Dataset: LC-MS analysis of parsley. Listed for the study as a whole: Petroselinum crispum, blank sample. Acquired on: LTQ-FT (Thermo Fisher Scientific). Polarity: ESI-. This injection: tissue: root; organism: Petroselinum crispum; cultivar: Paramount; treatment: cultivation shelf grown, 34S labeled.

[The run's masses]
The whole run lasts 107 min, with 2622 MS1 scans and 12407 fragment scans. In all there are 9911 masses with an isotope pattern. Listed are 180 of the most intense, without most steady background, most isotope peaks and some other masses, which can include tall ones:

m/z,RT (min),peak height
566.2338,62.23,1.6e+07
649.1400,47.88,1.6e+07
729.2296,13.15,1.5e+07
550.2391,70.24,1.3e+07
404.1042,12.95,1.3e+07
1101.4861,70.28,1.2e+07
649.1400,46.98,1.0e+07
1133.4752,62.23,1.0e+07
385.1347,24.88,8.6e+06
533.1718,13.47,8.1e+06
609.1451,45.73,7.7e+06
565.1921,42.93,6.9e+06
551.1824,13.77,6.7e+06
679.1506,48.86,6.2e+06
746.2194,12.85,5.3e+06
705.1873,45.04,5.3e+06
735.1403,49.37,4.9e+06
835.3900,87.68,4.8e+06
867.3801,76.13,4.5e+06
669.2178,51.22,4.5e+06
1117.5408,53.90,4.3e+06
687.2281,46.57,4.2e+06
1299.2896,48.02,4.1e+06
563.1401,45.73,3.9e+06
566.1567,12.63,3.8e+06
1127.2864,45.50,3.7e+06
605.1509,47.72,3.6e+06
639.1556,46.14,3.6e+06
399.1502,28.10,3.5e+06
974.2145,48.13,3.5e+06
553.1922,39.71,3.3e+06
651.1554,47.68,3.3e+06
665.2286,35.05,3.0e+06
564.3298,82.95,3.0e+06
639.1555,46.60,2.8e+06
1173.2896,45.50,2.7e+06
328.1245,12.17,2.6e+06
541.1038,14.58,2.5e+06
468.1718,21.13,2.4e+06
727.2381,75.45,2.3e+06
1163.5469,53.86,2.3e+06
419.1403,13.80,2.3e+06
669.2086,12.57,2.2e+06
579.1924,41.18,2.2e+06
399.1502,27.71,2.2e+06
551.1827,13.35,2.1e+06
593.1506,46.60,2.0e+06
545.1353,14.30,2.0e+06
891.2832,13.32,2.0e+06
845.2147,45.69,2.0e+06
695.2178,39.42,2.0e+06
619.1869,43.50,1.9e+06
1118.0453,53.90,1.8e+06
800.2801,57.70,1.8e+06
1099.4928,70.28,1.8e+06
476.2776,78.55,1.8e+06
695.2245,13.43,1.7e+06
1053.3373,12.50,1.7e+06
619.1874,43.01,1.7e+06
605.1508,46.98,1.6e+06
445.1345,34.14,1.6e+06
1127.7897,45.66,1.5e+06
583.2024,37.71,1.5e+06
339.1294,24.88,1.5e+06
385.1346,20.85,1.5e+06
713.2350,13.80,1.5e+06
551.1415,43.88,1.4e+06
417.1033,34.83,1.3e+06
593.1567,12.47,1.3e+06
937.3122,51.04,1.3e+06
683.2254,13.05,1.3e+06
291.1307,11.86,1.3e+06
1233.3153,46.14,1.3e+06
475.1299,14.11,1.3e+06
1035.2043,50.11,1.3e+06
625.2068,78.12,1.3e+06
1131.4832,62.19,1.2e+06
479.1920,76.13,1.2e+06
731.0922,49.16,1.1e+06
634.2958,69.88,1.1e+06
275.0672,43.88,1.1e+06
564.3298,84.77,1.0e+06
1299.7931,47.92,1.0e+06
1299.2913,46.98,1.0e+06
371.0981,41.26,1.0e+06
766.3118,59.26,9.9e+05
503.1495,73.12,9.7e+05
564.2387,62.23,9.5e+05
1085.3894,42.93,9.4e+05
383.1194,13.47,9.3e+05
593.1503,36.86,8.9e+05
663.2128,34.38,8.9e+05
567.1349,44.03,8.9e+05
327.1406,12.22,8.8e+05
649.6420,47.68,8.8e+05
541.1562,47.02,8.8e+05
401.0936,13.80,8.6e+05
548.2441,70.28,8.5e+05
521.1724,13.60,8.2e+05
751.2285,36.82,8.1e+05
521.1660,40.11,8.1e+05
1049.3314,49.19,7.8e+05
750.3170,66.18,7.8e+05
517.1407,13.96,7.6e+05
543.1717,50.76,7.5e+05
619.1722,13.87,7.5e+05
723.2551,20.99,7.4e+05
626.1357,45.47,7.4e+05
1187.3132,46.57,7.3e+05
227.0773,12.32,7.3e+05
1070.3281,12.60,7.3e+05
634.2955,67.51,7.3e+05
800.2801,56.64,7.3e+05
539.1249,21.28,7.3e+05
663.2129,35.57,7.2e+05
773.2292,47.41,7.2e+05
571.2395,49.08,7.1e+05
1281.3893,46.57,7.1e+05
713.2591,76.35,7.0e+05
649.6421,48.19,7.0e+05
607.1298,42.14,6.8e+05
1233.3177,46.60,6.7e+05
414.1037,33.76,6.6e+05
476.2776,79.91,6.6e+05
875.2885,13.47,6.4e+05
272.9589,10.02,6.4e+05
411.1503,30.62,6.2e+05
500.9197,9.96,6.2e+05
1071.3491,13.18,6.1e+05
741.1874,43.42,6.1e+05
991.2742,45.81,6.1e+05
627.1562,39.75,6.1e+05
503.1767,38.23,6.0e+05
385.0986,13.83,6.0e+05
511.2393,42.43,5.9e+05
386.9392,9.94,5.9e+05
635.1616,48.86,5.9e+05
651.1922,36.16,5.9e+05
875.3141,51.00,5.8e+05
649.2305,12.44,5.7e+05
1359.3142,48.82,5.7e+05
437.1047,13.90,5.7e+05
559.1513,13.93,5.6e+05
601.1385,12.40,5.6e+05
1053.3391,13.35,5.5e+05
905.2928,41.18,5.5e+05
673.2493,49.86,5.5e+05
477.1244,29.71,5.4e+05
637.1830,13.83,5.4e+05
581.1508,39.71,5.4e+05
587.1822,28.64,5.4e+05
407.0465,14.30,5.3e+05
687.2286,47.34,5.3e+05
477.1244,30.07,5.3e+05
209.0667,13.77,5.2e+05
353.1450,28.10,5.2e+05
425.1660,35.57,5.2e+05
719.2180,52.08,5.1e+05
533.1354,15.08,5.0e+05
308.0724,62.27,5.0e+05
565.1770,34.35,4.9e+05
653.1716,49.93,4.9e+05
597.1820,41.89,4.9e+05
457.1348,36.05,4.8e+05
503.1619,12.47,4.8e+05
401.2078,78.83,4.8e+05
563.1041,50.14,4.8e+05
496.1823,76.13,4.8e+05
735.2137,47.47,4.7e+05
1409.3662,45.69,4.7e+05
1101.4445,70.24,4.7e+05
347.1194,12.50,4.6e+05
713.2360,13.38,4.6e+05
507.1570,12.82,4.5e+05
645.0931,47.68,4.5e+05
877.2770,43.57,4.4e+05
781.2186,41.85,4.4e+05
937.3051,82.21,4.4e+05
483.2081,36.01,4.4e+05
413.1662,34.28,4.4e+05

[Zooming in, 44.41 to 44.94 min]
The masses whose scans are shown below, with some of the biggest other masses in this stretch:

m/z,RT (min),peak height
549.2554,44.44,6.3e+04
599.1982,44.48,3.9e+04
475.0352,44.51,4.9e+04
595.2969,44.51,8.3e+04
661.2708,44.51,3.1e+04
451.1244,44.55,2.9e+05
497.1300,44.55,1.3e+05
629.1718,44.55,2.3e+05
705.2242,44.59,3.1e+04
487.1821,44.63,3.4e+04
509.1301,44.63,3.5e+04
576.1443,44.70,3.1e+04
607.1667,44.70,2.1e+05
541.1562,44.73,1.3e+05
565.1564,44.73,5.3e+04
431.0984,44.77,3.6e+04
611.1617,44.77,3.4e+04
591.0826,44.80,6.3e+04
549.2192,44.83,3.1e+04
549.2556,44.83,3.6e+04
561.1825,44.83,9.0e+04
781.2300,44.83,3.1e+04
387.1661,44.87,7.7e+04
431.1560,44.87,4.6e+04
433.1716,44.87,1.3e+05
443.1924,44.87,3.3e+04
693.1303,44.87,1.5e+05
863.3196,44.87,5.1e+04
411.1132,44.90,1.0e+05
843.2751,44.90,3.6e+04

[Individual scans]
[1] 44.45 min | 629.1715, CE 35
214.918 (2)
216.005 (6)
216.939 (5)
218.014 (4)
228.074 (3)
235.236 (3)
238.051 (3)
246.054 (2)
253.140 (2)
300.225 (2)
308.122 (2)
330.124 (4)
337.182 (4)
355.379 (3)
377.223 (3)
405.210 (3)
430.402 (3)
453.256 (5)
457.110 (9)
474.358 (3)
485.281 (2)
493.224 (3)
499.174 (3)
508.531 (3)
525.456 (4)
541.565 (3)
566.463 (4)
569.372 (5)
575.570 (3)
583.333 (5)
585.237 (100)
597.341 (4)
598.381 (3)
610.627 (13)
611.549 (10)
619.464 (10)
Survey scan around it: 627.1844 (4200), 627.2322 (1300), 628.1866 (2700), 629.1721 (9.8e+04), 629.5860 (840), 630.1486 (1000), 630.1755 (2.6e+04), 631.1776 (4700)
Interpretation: Tentative composition C27H33O17-. This scan alone may not settle the call. Some main peaks are unassigned, so the spectrum may be mixed.

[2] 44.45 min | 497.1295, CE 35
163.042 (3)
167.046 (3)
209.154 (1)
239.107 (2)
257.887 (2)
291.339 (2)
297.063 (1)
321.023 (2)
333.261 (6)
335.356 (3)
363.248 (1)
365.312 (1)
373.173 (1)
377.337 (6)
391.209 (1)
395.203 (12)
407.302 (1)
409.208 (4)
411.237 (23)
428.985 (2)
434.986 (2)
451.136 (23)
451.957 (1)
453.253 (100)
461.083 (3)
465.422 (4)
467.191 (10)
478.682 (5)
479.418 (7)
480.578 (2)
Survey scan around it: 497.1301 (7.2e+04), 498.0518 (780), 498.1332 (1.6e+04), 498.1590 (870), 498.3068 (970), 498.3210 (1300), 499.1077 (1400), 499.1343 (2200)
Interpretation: Tentative composition C22H25O13-. Another ion of the same compound would help confirm this. Some main peaks are unassigned, so the spectrum may be mixed.

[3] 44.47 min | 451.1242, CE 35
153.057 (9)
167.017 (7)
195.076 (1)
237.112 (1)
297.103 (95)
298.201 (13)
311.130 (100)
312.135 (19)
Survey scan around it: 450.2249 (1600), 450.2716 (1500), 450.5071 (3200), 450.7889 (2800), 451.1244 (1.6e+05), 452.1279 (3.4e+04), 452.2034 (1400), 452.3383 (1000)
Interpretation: Tentative composition C21H23O11-. This scan alone may not settle the call.

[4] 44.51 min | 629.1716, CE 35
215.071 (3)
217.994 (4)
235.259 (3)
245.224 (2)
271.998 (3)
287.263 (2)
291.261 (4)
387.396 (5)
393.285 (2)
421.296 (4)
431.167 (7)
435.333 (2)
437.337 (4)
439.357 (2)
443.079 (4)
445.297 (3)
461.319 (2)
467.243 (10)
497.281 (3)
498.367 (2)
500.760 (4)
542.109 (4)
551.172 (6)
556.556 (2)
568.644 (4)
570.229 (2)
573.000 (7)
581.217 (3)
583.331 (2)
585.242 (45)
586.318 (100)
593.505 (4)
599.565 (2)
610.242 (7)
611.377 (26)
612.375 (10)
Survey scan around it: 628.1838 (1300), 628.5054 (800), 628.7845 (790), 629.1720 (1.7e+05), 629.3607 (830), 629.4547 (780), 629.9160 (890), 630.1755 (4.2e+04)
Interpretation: Tentative composition C27H33O17-. Some main peaks are unassigned, so the spectrum may be mixed.

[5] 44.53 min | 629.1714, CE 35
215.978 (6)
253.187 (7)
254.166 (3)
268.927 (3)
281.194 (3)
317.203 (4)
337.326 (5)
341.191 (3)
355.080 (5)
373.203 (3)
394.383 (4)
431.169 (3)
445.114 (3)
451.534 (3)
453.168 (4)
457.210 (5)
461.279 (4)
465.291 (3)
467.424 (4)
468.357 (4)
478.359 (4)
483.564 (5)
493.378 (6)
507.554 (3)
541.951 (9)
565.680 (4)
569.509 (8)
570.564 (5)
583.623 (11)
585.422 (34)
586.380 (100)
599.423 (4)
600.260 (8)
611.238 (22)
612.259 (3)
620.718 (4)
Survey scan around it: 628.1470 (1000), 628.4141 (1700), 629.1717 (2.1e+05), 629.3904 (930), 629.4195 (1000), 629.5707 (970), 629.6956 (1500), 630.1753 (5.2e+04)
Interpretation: Tentative composition C27H33O17-. This scan alone may not settle the call. Some main peaks are unassigned, so the spectrum may be mixed.

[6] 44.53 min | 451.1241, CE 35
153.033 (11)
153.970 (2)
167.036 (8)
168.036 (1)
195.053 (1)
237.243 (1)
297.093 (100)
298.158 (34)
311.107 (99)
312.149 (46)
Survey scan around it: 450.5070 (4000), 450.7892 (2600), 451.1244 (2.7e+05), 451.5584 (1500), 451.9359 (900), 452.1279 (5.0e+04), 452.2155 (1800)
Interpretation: Tentative composition C21H23O11-. This scan alone may not settle the call. Some main peaks are unassigned, so the spectrum may be mixed.

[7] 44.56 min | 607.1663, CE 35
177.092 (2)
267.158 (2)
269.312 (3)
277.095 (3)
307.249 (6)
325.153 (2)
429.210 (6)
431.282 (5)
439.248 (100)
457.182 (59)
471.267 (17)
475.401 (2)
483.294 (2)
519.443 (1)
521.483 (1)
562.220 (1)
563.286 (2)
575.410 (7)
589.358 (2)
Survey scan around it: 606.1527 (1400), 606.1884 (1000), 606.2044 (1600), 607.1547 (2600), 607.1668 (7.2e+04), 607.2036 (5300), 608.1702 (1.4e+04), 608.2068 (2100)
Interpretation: Tentative composition C28H31O15-. This scan alone may not settle the call. Some main peaks are unassigned, so the spectrum may be mixed.

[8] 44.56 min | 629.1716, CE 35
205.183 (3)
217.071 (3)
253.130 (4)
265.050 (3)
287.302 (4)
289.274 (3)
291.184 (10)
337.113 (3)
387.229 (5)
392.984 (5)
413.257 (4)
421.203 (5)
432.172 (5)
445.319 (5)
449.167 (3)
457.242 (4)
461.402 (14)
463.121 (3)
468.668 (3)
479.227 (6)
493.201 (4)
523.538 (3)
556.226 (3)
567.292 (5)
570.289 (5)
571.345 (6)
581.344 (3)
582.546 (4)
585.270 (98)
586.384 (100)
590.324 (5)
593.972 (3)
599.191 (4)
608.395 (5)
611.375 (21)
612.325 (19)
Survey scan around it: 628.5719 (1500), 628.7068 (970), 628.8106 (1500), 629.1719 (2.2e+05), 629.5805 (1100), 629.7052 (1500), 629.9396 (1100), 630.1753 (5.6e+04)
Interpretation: Tentative composition C27H33O17-. Some main peaks are unassigned, so the spectrum may be mixed.

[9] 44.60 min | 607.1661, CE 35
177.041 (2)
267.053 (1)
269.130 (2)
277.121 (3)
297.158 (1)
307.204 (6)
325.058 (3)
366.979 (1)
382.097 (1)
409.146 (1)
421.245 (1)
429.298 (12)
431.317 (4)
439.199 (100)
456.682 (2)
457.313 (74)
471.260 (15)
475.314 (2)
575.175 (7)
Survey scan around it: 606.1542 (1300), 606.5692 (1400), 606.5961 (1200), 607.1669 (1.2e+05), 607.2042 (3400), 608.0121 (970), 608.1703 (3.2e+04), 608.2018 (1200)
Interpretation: Tentative composition C28H31O15-. Some main peaks are unassigned, so the spectrum may be mixed.

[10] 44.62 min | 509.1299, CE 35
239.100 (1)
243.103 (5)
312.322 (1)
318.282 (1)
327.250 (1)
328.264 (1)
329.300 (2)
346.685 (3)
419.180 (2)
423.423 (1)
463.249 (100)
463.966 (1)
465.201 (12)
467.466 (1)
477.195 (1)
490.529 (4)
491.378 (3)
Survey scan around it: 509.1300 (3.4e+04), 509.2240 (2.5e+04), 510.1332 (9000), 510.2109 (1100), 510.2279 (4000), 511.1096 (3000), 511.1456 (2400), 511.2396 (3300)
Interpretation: Tentative composition C23H25O13-. Some main peaks are unassigned, so the spectrum may be mixed.

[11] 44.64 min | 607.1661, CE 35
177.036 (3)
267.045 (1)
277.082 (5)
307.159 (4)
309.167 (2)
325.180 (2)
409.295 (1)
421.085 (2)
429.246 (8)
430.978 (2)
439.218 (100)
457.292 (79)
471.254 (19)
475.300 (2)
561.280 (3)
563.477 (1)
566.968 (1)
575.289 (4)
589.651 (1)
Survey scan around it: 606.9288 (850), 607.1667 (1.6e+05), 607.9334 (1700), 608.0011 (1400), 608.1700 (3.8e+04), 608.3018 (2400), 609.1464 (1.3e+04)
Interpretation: Tentative composition C28H31O15-. This scan alone may not settle the call. Some main peaks are unassigned, so the spectrum may be mixed.

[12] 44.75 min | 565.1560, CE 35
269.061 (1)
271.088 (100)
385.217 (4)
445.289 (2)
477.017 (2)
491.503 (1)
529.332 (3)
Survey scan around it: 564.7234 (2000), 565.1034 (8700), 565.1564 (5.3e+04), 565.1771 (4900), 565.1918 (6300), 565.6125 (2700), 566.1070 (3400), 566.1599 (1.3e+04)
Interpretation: Tentative composition C26H29O14-. Another ion of the same compound would help confirm this. Some main peaks are unassigned, so the spectrum may be mixed.

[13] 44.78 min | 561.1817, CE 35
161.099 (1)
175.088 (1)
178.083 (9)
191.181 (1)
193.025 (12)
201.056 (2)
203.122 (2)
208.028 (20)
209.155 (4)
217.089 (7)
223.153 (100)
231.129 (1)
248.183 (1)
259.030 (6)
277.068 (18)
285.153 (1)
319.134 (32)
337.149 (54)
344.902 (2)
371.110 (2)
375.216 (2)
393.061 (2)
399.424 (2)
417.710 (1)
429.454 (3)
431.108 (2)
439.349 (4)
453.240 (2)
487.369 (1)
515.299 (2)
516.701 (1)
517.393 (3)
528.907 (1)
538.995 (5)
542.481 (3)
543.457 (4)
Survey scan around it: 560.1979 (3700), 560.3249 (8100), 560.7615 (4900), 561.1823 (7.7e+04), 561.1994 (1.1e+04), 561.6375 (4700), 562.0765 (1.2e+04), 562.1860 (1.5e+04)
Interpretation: Formula candidates: C18H34N4O14P- 0.79. If C18H34N4O14P-: assigned ions: 337.149 C8H26N4O8P-, 277.068 C9H13N2O8-, 259.030 C6H11O11-, 209.155 C13H21O2-, 193.025 C8H5N2O4-, 178.083 C5H12N3O4-.

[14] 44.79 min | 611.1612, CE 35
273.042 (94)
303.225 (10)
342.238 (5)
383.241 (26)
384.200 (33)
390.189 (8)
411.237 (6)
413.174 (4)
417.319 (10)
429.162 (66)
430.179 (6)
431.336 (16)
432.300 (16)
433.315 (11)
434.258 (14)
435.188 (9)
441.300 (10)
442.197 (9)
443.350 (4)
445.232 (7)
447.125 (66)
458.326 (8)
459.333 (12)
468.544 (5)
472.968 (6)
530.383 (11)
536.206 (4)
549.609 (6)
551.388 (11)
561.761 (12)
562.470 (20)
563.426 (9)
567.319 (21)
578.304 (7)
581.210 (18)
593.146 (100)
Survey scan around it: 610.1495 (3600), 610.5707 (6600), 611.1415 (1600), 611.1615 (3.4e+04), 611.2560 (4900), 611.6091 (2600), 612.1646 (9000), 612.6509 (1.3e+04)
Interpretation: Tentative composition C27H31O16-.

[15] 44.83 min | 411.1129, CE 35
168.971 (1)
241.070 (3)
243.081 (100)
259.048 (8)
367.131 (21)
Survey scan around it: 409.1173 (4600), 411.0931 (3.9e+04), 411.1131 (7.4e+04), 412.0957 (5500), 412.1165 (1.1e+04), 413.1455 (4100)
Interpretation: Formula candidates: C11H29N2O8P2S- 0.18.

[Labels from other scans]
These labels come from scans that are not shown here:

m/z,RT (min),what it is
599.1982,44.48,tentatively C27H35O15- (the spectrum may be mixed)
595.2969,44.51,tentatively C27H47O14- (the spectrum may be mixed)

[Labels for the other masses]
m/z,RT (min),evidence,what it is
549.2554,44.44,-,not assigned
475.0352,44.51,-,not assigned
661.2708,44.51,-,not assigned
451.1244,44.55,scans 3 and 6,tentatively C21H23O11-
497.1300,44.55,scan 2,tentatively C22H25O13- (the spectrum may be mixed)
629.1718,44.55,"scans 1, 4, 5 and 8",tentatively C27H33O17- (the spectrum may be mixed)
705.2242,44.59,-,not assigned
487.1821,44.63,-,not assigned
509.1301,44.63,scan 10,tentatively C23H25O13- (the spectrum may be mixed)
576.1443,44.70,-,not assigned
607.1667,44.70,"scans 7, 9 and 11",tentatively C28H31O15- (the spectrum may be mixed)
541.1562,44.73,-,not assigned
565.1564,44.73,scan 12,tentatively C26H29O14- (the spectrum may be mixed)
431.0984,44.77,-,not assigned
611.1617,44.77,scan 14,tentatively C27H31O16-
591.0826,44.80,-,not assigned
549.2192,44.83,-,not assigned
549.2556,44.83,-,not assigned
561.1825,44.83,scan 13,not assigned
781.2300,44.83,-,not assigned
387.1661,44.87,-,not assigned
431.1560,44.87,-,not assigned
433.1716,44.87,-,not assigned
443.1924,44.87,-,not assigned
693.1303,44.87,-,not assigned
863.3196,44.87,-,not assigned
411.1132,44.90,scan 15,not assigned
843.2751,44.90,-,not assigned